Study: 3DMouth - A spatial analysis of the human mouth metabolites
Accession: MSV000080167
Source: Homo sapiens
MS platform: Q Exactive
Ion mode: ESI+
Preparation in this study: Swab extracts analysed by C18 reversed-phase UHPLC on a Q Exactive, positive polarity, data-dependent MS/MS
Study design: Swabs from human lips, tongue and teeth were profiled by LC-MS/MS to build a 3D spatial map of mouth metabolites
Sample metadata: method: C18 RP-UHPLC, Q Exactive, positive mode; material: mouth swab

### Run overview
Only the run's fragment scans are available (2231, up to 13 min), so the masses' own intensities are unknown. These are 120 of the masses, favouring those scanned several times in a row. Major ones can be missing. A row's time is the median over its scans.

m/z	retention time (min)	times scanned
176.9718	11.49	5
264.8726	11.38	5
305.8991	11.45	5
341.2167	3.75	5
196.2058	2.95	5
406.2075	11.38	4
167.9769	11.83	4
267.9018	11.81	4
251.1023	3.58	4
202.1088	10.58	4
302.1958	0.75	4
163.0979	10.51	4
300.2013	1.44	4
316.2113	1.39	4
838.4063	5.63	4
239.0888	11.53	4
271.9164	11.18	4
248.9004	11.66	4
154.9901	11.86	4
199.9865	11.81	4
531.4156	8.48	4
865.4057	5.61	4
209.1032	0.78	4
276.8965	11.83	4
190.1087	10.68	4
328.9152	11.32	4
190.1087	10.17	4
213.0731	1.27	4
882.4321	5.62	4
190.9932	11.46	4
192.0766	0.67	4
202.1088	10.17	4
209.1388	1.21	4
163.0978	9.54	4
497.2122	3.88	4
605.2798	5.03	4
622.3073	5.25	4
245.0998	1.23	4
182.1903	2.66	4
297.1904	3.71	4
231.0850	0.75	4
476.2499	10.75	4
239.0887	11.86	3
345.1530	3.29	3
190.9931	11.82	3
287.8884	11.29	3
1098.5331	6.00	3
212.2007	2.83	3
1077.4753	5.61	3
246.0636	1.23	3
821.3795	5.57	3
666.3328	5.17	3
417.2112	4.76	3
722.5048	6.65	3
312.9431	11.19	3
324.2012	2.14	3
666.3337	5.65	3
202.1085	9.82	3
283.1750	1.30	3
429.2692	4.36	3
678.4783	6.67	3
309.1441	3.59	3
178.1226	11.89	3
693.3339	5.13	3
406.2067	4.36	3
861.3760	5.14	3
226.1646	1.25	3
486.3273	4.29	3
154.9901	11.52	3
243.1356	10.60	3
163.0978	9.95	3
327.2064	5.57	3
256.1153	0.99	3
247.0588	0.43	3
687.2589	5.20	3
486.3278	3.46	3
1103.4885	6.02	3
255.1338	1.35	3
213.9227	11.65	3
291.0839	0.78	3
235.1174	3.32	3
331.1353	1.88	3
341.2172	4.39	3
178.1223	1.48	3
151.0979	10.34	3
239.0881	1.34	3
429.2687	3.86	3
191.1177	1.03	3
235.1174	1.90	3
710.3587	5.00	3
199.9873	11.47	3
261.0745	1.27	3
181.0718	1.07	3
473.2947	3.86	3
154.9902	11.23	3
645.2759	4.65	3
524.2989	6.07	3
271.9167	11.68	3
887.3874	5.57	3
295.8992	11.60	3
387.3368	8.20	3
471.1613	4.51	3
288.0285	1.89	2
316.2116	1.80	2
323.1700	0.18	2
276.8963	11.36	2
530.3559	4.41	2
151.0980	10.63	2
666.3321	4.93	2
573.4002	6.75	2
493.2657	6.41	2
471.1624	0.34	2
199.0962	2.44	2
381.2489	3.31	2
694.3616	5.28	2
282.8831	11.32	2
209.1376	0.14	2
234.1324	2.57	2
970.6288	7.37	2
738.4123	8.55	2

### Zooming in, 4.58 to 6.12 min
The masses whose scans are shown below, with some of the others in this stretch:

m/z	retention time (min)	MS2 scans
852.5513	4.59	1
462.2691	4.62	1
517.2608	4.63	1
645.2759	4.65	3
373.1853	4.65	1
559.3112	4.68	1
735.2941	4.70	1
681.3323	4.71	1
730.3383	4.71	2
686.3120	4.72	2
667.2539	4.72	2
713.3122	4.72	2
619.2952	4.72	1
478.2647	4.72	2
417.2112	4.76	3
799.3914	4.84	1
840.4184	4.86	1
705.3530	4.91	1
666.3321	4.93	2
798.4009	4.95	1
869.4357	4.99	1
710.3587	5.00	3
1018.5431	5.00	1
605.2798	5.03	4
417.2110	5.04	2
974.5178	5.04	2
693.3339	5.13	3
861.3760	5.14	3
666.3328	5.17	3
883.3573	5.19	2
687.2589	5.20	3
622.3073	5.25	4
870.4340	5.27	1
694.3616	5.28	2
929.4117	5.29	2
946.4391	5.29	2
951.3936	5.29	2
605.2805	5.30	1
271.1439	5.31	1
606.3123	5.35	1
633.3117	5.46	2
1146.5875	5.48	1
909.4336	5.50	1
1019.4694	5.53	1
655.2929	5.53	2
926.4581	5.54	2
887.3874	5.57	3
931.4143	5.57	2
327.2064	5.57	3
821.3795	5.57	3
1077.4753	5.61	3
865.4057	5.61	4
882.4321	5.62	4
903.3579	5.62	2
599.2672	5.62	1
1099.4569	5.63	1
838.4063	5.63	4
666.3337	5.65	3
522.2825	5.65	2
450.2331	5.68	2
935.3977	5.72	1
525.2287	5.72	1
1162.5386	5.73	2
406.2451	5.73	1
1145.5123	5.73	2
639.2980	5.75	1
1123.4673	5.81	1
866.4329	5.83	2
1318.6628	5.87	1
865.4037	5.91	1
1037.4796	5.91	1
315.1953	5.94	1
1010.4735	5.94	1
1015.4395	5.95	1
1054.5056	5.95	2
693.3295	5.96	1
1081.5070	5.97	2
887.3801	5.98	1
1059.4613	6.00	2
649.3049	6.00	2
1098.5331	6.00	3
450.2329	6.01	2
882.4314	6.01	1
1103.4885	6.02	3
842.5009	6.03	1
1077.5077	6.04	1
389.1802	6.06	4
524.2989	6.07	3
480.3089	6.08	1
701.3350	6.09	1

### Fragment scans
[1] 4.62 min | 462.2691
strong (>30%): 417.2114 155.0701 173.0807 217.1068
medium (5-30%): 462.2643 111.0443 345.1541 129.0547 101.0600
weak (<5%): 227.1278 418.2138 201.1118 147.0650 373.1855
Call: Neutral losses: C2H7N to 417.2114. Formula candidates: C22H40NO9+ 0.46.

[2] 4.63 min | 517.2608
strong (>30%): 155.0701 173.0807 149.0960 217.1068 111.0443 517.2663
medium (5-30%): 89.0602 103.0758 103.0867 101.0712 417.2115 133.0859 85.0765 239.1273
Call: Fragments with one fitting formula: 103.0867 C4H11N2O+, 101.0712 C4H9N2O+, 89.0602 C4H9O2+, 85.0765 C4H9N2+. Commonly read as 89.0602 (polyethylene glycol unit), though other structures fit.

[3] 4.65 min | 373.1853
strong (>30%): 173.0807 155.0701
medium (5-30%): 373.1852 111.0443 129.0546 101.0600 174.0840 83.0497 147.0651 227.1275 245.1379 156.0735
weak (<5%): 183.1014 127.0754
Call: Likely formula C18H28O8 ([M+H]+, ion C18H29O8+).
Possible structures for C18H28O8 [M+H]+ (probability): O=C1CCCCC(=O)OCCOC(=O)CCCCC(=O)OCCCCO1 (in silico) (0.12) | O=C1CCCCC(=O)OCCCCOC(=O)CCC(=O)OCCCCO1 (in silico) (0.03) | other (0.85)
Peaks: 83.0497: C5H7O+ | 101.0600: C5H9O2+ | 111.0443: C6H7O2+ | 129.0546: C6H9O3+ | 147.0651: C6H11O4+ | 227.1275: C12H19O4+ | 245.1379: C12H21O5+ | 373.1852: C18H29O8+ (precursor)

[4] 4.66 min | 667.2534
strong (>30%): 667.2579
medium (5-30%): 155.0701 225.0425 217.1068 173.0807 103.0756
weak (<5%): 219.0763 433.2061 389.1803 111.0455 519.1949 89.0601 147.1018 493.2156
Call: Fragments with one fitting formula: 111.0455 C6H7O2+, 89.0601 C4H9O2+.

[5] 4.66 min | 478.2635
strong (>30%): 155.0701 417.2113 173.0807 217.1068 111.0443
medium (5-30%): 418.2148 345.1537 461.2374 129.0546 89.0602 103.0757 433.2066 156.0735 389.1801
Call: Likely formula C22H36O10 ([M+NH4]+, ion C22H40NO10+).
Peaks: 89.0602: C4H9O2+ | 103.0757: C5H11O2+ | 111.0443: C6H7O2+ | 129.0546: C6H9O3+ | 217.1068: C10H17O5+ | 345.1537: C16H25O8+ | 389.1801: C18H29O9+ loss of C4H11NO | 417.2113: C20H33O9+ loss of C2H7NO | 433.2066: C20H33O10+ loss of C2H7N | 461.2374: C22H37O10+ loss of NH3

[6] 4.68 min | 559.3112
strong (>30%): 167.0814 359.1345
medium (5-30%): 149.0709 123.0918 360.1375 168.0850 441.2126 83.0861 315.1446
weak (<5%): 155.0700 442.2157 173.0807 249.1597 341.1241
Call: Fragments with one fitting formula: 123.0918 C7H11N2+, 83.0861 C6H11+.

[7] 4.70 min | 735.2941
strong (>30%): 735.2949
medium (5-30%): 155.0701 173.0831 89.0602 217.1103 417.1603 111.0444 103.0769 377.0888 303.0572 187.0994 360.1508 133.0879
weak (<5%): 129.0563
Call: Fragments with one fitting formula: 89.0602 C4H9O2+. Commonly read as 89.0602 (polyethylene glycol unit), though other structures fit.

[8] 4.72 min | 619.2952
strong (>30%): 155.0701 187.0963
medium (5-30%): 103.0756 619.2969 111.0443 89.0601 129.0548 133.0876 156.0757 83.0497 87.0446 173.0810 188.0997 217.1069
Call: Ion formula probably C29H47O14+. This ion alone may not settle the call.
Peaks: 83.0497: C5H7O+ | 87.0446: C4H7O2+ | 89.0601: C4H9O2+ | 103.0756: C5H11O2+ | 111.0443: C6H7O2+ | 129.0548: C6H9O3+ | 187.0963: C9H15O4+ | 217.1069: C10H17O5+ | 619.2969: C29H47O14+ (precursor)

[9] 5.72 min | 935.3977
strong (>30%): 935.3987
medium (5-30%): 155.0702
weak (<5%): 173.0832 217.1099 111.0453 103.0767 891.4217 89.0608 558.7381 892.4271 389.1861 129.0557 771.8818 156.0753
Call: Fragments with one fitting formula: 129.0557 C6H9O3+, 111.0453 C6H7O2+, 103.0767 C5H11O2+, 89.0608 C4H9O2+.

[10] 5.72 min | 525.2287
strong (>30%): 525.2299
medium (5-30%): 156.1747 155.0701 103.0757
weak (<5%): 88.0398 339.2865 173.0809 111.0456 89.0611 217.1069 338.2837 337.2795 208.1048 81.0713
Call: Ion formula probably C24H38NaO11+. This ion alone may not settle the call.

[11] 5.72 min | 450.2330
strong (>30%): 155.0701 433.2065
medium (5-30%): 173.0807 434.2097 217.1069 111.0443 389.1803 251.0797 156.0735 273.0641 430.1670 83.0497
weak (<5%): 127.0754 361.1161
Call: Likely 1,4,7,14,17,20-hexaoxacyclohexacosane-8,13,21,26-tetrone, O=C1CCCCC(=O)OCCOCCOC(=O)CCCCC(=O)OCCOCCO1 (C20H32O10, [M+NH4]+).
Possible structures for C20H32O10 [M+NH4]+ (probability): 1,4,7,14,17,20-hexaoxacyclohexacosane-8,13,21,26-tetrone, O=C1CCCCC(=O)OCCOCCOC(=O)CCCCC(=O)OCCOCCO1 (0.73) | other (0.27)
Peaks: 83.0497: C5H7O+ | 111.0443: C6H7O2+ | 127.0754: C7H11O2+ | 217.1069: C10H17O5+ | 389.1803: C18H29O9+ loss of C2H7NO | 433.2065: C20H33O10+ loss of NH3

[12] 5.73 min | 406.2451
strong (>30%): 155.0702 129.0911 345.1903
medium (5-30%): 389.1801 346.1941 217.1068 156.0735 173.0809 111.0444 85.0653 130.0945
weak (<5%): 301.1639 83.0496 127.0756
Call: Formula candidates: C19H36NO8+ 0.23.

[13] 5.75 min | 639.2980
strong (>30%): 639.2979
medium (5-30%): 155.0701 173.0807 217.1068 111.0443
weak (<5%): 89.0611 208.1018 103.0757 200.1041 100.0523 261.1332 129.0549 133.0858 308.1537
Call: Fragments with one fitting formula: 89.0611 C4H9O2+. Commonly read as 89.0611 (polyethylene glycol unit), though other structures fit.

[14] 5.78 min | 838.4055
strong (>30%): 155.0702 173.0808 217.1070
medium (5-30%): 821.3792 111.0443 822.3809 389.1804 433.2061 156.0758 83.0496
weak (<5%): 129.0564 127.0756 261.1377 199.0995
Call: Likely formula C38H60O19 ([M+NH4]+, ion C38H64NO19+).
Peaks: 83.0496: C5H7O+ | 111.0443: C6H7O2+ | 127.0756: C7H11O2+ | 217.1070: C10H17O5+ | 389.1804: C18H29O9+ | 433.2061: C20H33O10+ | 821.3792: C38H61O19+ loss of NH3 | 822.3809: C37H60NO19+ loss of CH4

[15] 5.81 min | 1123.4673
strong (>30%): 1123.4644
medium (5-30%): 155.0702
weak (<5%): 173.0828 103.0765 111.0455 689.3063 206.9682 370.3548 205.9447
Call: Fragments with one fitting formula: 111.0455 C6H7O2+, 103.0765 C5H11O2+.

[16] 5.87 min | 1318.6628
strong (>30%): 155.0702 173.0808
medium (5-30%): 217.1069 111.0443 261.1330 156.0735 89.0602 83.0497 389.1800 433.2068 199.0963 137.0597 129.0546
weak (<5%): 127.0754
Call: Ion formula probably C60H104NO30+. This ion alone may not settle the call.
Peaks: 83.0497: C5H7O+ | 89.0602: C4H9O2+ | 111.0443: C6H7O2+ | 127.0754: C7H11O2+ | 129.0546: C6H9O3+ | 137.0597: C8H9O2+ | 199.0963: C10H15O4+ | 217.1069: C10H17O5+ | 261.1330: C12H21O6+ | 389.1800: C18H29O9+ | 433.2068: C20H33O10+

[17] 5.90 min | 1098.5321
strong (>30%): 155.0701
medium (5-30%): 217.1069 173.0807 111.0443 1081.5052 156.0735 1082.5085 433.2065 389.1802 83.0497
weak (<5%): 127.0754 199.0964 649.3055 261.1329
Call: Likely formula C50H80O25 ([M+NH4]+, ion C50H84NO25+).
Peaks: 83.0497: C5H7O+ | 111.0443: C6H7O2+ | 217.1069: C10H17O5+ | 389.1802: C18H29O9+ | 433.2065: C20H33O10+ | 1081.5052: C50H81O25+ loss of NH3 | 1082.5085: C49H80NO25+ loss of CH4

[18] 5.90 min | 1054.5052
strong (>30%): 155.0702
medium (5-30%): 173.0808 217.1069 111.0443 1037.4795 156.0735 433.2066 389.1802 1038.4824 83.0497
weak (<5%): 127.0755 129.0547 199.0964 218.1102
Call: Ion formula probably C48H80NO24+.
Peaks: 83.0497: C5H7O+ | 111.0443: C6H7O2+ | 127.0755: C7H11O2+ | 217.1069: C10H17O5+ | 389.1802: C18H29O9+ | 433.2066: C20H33O10+ | 1037.4795: C48H77O24+ loss of NH3 | 1038.4824: C47H76NO24+ loss of CH4

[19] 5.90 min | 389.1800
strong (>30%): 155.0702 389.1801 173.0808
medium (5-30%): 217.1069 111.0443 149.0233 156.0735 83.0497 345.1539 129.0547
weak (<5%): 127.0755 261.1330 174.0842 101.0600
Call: [M+H]+ of C18H28O9; best candidate, uncertain: 1,4,7,14,17-pentaoxacyclotricosane-8,13,18,23-tetrone, O=C1CCCCC(=O)OCCOC(=O)CCCCC(=O)OCCOCCO1.
Possible structures for C18H28O9 [M+H]+ (probability): 1,4,7,14,17-pentaoxacyclotricosane-8,13,18,23-tetrone, O=C1CCCCC(=O)OCCOC(=O)CCCCC(=O)OCCOCCO1 (0.65) | other (0.35)
Peaks: 83.0497: C5H7O+ | 111.0443: C6H7O2+ | 127.0755: C7H11O2+ | 129.0547: C6H9O3+ | 149.0233: C8H5O3+ | 217.1069: C10H17O5+ | 261.1330: C12H21O6+ | 345.1539: C16H25O8+ loss of C2H4O | 389.1801: C18H29O9+ (precursor)

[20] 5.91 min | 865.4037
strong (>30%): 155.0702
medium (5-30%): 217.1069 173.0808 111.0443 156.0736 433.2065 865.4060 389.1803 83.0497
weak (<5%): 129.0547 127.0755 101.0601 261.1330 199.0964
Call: Ion formula probably C40H65O20+.
Peaks: 83.0497: C5H7O+ | 111.0443: C6H7O2+ | 127.0755: C7H11O2+ | 129.0547: C6H9O3+ | 217.1069: C10H17O5+ | 389.1803: C18H29O9+ | 433.2065: C20H33O10+ | 865.4060: C40H65O20+ (precursor)

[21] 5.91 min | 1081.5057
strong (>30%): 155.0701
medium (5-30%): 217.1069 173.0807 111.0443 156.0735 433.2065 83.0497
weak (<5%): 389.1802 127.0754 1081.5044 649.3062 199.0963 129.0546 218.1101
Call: Comes out with scan 17, and together they fit one molecule, C50H80O25, as [M+NH4]+ there and [M+H]+ here. That would make the ion C50H81O25+.
Peaks: 83.0497: C5H7O+ | 111.0443: C6H7O2+ | 127.0754: C7H11O2+ | 217.1069: C10H17O5+ | 389.1802: C18H29O9+ | 433.2065: C20H33O10+ | 1081.5044: C50H81O25+ (precursor)

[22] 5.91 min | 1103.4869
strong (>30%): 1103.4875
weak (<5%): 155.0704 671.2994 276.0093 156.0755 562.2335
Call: Elutes with scan 17, and the two masses fit one molecule, C50H80O25, as [M+NH4]+ there and [M+Na]+ here. Without that clue: Ion formula probably C52H79O25+. This scan alone may not settle the call.
Possible structures for C52H78O25 [M+H]+ (probability): COCC1OC(OC2C(COCc3ccccc3)OC(C)C(OC)C2OC)C(OC)C(OC)C1OC1OC(CO)C(OC2OC(CO)C(OC3OC4COC(c5ccccc5)OC4C(O)C3O)C(O)C2O)C(OC)C1OC (0.11) | other (0.89)
Peaks: 671.2994: C25H51O20+ | 1103.4875: C52H79O25+ (precursor)

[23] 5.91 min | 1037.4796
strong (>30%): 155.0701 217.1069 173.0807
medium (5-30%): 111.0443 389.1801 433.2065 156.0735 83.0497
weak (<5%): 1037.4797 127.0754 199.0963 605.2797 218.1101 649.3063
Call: Likely formula C48H76O24 ([M+H]+, ion C48H77O24+).
Peaks: 83.0497: C5H7O+ | 111.0443: C6H7O2+ | 127.0754: C7H11O2+ | 217.1069: C10H17O5+ | 389.1801: C18H29O9+ | 433.2065: C20H33O10+ | 1037.4797: C48H77O24+ (precursor)

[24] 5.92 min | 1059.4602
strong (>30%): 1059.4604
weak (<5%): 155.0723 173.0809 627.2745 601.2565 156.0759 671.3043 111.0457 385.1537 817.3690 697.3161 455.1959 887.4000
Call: Appears at about the same time as scan 23, and together they fit one molecule, C48H76O24, as [M+H]+ there and [M+Na]+ here. The ion is then C48H76NaO24+.

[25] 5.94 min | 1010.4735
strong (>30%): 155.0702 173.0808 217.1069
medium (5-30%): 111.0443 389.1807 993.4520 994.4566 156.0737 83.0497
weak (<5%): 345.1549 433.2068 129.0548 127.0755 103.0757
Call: Ion formula probably C46H76NO23+.
Peaks: 83.0497: C5H7O+ | 111.0443: C6H7O2+ | 127.0755: C7H11O2+ | 129.0548: C6H9O3+ | 217.1069: C10H17O5+ | 345.1549: C16H25O8+ | 389.1807: C18H29O9+ | 433.2068: C20H33O10+ | 993.4520: C46H73O23+ loss of NH3 | 994.4566: C45H72NO23+ loss of CH4

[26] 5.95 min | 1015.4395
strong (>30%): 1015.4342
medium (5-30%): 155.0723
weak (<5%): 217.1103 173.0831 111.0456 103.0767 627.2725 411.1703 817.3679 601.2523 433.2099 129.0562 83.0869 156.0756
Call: Fragments with one fitting formula: 103.0767 C5H11O2+, 83.0869 C6H11+.

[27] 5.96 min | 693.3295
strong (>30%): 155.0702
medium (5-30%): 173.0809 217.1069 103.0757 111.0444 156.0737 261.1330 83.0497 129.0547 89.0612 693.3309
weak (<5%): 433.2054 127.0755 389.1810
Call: Likely formula C32H52O16 ([M+H]+, ion C32H53O16+).
Peaks: 83.0497: C5H7O+ | 103.0757: C5H11O2+ | 111.0444: C6H7O2+ | 127.0755: C7H11O2+ | 129.0547: C6H9O3+ | 217.1069: C10H17O5+ | 261.1330: C12H21O6+ | 389.1810: C18H29O9+ | 433.2054: C20H33O10+ | 693.3309: C32H53O16+ (precursor)

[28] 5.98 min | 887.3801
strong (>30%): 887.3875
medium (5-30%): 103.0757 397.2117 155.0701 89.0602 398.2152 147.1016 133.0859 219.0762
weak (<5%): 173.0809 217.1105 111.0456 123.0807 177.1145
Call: Fragments with one fitting formula: 89.0602 C4H9O2+. Commonly read as 89.0602 (polyethylene glycol unit), though other structures fit.

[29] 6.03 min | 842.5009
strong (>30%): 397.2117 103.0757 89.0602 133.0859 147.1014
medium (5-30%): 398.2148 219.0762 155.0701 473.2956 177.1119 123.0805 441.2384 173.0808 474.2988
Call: Fragments with one fitting formula: 89.0602 C4H9O2+. Commonly read as 89.0602 (polyethylene glycol unit), though other structures fit.

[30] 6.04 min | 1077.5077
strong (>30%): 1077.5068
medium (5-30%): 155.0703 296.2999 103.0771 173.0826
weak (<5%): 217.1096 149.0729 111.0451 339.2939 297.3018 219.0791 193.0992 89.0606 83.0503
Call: Fragments with one fitting formula: 111.0451 C6H7O2+, 89.0606 C4H9O2+, 83.0503 C5H7O+.

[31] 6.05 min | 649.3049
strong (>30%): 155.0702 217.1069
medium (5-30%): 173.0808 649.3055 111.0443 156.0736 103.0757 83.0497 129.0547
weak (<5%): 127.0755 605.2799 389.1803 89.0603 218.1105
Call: Ion formula probably C30H49O15+.
Possible structures for C30H48O15 [M+H]+ (probability): O=C1CCCCC(=O)OCCOCCOC(=O)CCCCC(=O)OCCOCCOC(=O)CCCCC(=O)OCCOCCO1 (in silico) (0.22) | other (0.78)
Peaks: 83.0497: C5H7O+ | 103.0757: C5H11O2+ | 111.0443: C6H7O2+ | 127.0755: C7H11O2+ | 129.0547: C6H9O3+ | 217.1069: C10H17O5+ | 605.2799: C28H45O14+ loss of C2H4O | 649.3055: C30H49O15+ (precursor)

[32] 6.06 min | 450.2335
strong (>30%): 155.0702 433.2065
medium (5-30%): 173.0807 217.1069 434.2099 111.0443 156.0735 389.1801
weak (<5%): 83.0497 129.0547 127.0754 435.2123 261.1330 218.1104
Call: Likely 1,4,7,14,17,20-hexaoxacyclohexacosane-8,13,21,26-tetrone, O=C1CCCCC(=O)OCCOCCOC(=O)CCCCC(=O)OCCOCCO1 (C20H32O10, [M+NH4]+).
Possible structures for C20H32O10 [M+NH4]+ (probability): 1,4,7,14,17,20-hexaoxacyclohexacosane-8,13,21,26-tetrone, O=C1CCCCC(=O)OCCOCCOC(=O)CCCCC(=O)OCCOCCO1 (0.74) | other (0.26)
Peaks: 83.0497: C5H7O+ | 111.0443: C6H7O2+ | 129.0547: C6H9O3+ | 217.1069: C10H17O5+ | 389.1801: C18H29O9+ loss of C2H7NO | 433.2065: C20H33O10+ loss of NH3

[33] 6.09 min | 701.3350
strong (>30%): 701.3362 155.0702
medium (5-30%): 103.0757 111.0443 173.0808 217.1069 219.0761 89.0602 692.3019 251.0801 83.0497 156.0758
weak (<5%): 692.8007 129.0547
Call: Fragments with one fitting formula: 89.0602 C4H9O2+.

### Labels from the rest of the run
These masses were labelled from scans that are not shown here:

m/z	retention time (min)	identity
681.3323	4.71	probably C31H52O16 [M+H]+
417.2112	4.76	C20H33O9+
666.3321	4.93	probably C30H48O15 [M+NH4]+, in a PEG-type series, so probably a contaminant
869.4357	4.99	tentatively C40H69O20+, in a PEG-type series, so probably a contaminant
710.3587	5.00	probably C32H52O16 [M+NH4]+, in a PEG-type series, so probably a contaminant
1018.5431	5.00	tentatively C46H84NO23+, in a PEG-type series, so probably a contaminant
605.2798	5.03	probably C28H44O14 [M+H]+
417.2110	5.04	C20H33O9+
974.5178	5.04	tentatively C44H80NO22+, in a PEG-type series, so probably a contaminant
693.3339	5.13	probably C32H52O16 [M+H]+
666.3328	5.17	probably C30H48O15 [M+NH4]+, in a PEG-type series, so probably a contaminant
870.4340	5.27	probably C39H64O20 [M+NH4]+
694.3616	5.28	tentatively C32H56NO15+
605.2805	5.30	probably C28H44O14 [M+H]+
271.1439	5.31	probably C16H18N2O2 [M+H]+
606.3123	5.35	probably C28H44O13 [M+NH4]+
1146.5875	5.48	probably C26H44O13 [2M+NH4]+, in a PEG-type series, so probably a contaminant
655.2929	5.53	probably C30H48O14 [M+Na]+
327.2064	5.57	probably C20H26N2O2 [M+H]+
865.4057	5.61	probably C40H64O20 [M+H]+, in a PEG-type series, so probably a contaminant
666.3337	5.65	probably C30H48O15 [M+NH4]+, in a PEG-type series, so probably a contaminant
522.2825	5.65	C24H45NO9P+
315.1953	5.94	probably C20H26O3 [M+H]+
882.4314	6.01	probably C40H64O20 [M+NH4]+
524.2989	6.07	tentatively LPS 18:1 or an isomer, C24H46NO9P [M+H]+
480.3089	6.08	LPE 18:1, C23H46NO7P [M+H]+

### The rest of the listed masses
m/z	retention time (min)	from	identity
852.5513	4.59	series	probably an ethoxylated polymer, one of a series 44.026 Da apart in neutral mass
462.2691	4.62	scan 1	unknown
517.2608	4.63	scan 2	unknown
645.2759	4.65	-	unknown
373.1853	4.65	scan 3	probably C18H28O8 [M+H]+
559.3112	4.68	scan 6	unknown
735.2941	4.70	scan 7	unknown
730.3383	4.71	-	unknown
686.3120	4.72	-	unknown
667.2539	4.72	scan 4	unknown
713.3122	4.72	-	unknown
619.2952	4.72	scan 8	tentatively C29H47O14+
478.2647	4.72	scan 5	probably C22H36O10 [M+NH4]+
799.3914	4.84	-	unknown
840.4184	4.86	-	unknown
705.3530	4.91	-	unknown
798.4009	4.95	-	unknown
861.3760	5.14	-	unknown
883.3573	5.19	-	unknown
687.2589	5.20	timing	probably [M+K]+ of the molecule that gives 666.3328 (C30H48O15), in a PEG-type series, so probably a contaminant
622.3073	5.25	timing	probably [M+NH4]+ of the molecule that gives 605.2805 (C28H44O14)
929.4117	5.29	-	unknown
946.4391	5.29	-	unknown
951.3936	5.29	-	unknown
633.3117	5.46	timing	probably [M+H]+ of the molecule that gives 655.2929 (C30H48O14)
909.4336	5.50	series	probably an ethoxylated polymer, one of a series 44.026 Da apart in neutral mass
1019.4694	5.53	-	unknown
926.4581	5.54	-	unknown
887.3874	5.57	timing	probably [M+Na]+ of the molecule that gives 865.4057 (C40H64O20), in a PEG-type series, so probably a contaminant
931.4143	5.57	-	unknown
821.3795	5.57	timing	probably [M+H]+ of the molecule that gives 838.4063 (C38H60O19)
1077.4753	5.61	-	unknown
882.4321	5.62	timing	probably [M+NH4]+ of the molecule that gives 865.4057 (C40H64O20), in a PEG-type series, so probably a contaminant
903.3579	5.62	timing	probably [M+K]+ of the molecule that gives 865.4057 (C40H64O20), in a PEG-type series, so probably a contaminant
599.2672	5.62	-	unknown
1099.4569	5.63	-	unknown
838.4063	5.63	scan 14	probably C38H60O19 [M+NH4]+
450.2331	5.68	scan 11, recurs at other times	likely 1,4,7,14,17,20-hexaoxacyclohexacosane-8,13,21,26-tetrone, C20H32O10 [M+NH4]+, usually a lab contaminant (perhaps background, or a peak's tail)
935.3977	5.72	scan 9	unknown
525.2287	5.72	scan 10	tentatively C24H38NaO11+
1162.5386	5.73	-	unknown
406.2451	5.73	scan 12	unknown
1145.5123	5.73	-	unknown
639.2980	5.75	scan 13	unknown
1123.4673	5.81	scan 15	unknown
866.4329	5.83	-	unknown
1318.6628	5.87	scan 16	tentatively C60H104NO30+
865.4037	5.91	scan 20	tentatively C40H65O20+, in a PEG-type series, so probably a contaminant
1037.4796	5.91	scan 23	probably C48H76O24 [M+H]+
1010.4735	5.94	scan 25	tentatively C46H76NO23+
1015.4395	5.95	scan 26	unknown
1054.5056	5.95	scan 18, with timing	probably [M+NH4]+ of the molecule that gives 1037.4796 (C48H76O24)
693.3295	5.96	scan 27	probably C32H52O16 [M+H]+
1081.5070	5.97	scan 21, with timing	probably [M+H]+ of the molecule that gives 1098.5331 (C50H80O25)
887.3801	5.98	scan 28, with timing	probably [M+Na]+ of the molecule that gives 882.4314 (C40H64O20)
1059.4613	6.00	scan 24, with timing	probably [M+Na]+ of the molecule that gives 1037.4796 (C48H76O24)
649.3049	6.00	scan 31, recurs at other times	tentatively C30H49O15+ (perhaps background, or a peak's tail)
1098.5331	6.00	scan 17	probably C50H80O25 [M+NH4]+
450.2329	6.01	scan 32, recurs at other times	likely 1,4,7,14,17,20-hexaoxacyclohexacosane-8,13,21,26-tetrone, C20H32O10 [M+NH4]+, usually a lab contaminant (perhaps background, or a peak's tail)
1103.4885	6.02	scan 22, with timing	tentatively C52H79O25+, though it may just be [M+Na]+ of the molecule that gives 1098.5331 (C50H80O25)
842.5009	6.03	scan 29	unknown
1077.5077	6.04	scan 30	unknown
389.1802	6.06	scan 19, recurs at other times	tentatively 1,4,7,14,17-pentaoxacyclotricosane-8,13,18,23-tetrone, C18H28O9 [M+H]+, usually a lab contaminant (perhaps background, or a peak's tail)
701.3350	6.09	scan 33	unknown

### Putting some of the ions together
- At 5.17 min, 2 masses probably come from one molecule, C30H48O15, in a PEG-type series, so probably a contaminant: 666.3328 [M+NH4]+ and 687.2589 [M+K]+.
- At 5.30 min, 2 masses probably come from one molecule, C28H44O14: 605.2805 [M+H]+ and 622.3073 [M+NH4]+.
- At 5.53 min, 2 masses probably come from one molecule, C30H48O14: 655.2929 [M+Na]+ and 633.3117 [M+H]+.
- At 5.61 min, 4 masses probably come from one molecule, C40H64O20, in a PEG-type series, so probably a contaminant: 865.4057 [M+H]+, 887.3874 [M+Na]+, 882.4321 [M+NH4]+ and 903.3579 [M+K]+.
- At 5.63 min, 2 masses probably come from one molecule, C38H60O19: 838.4063 [M+NH4]+ and 821.3795 [M+H]+.
- At 5.91 min, 3 masses probably come from one molecule, C48H76O24: 1037.4796 [M+H]+, 1059.4613 [M+Na]+ and 1054.5056 [M+NH4]+.
- At 6.00 min, 2 masses probably come from one molecule, C50H80O25: 1098.5331 [M+NH4]+ and 1081.5070 [M+H]+.
- At 6.01 min, 2 masses probably come from one molecule, C40H64O20: 882.4314 [M+NH4]+ and 887.3801 [M+Na]+.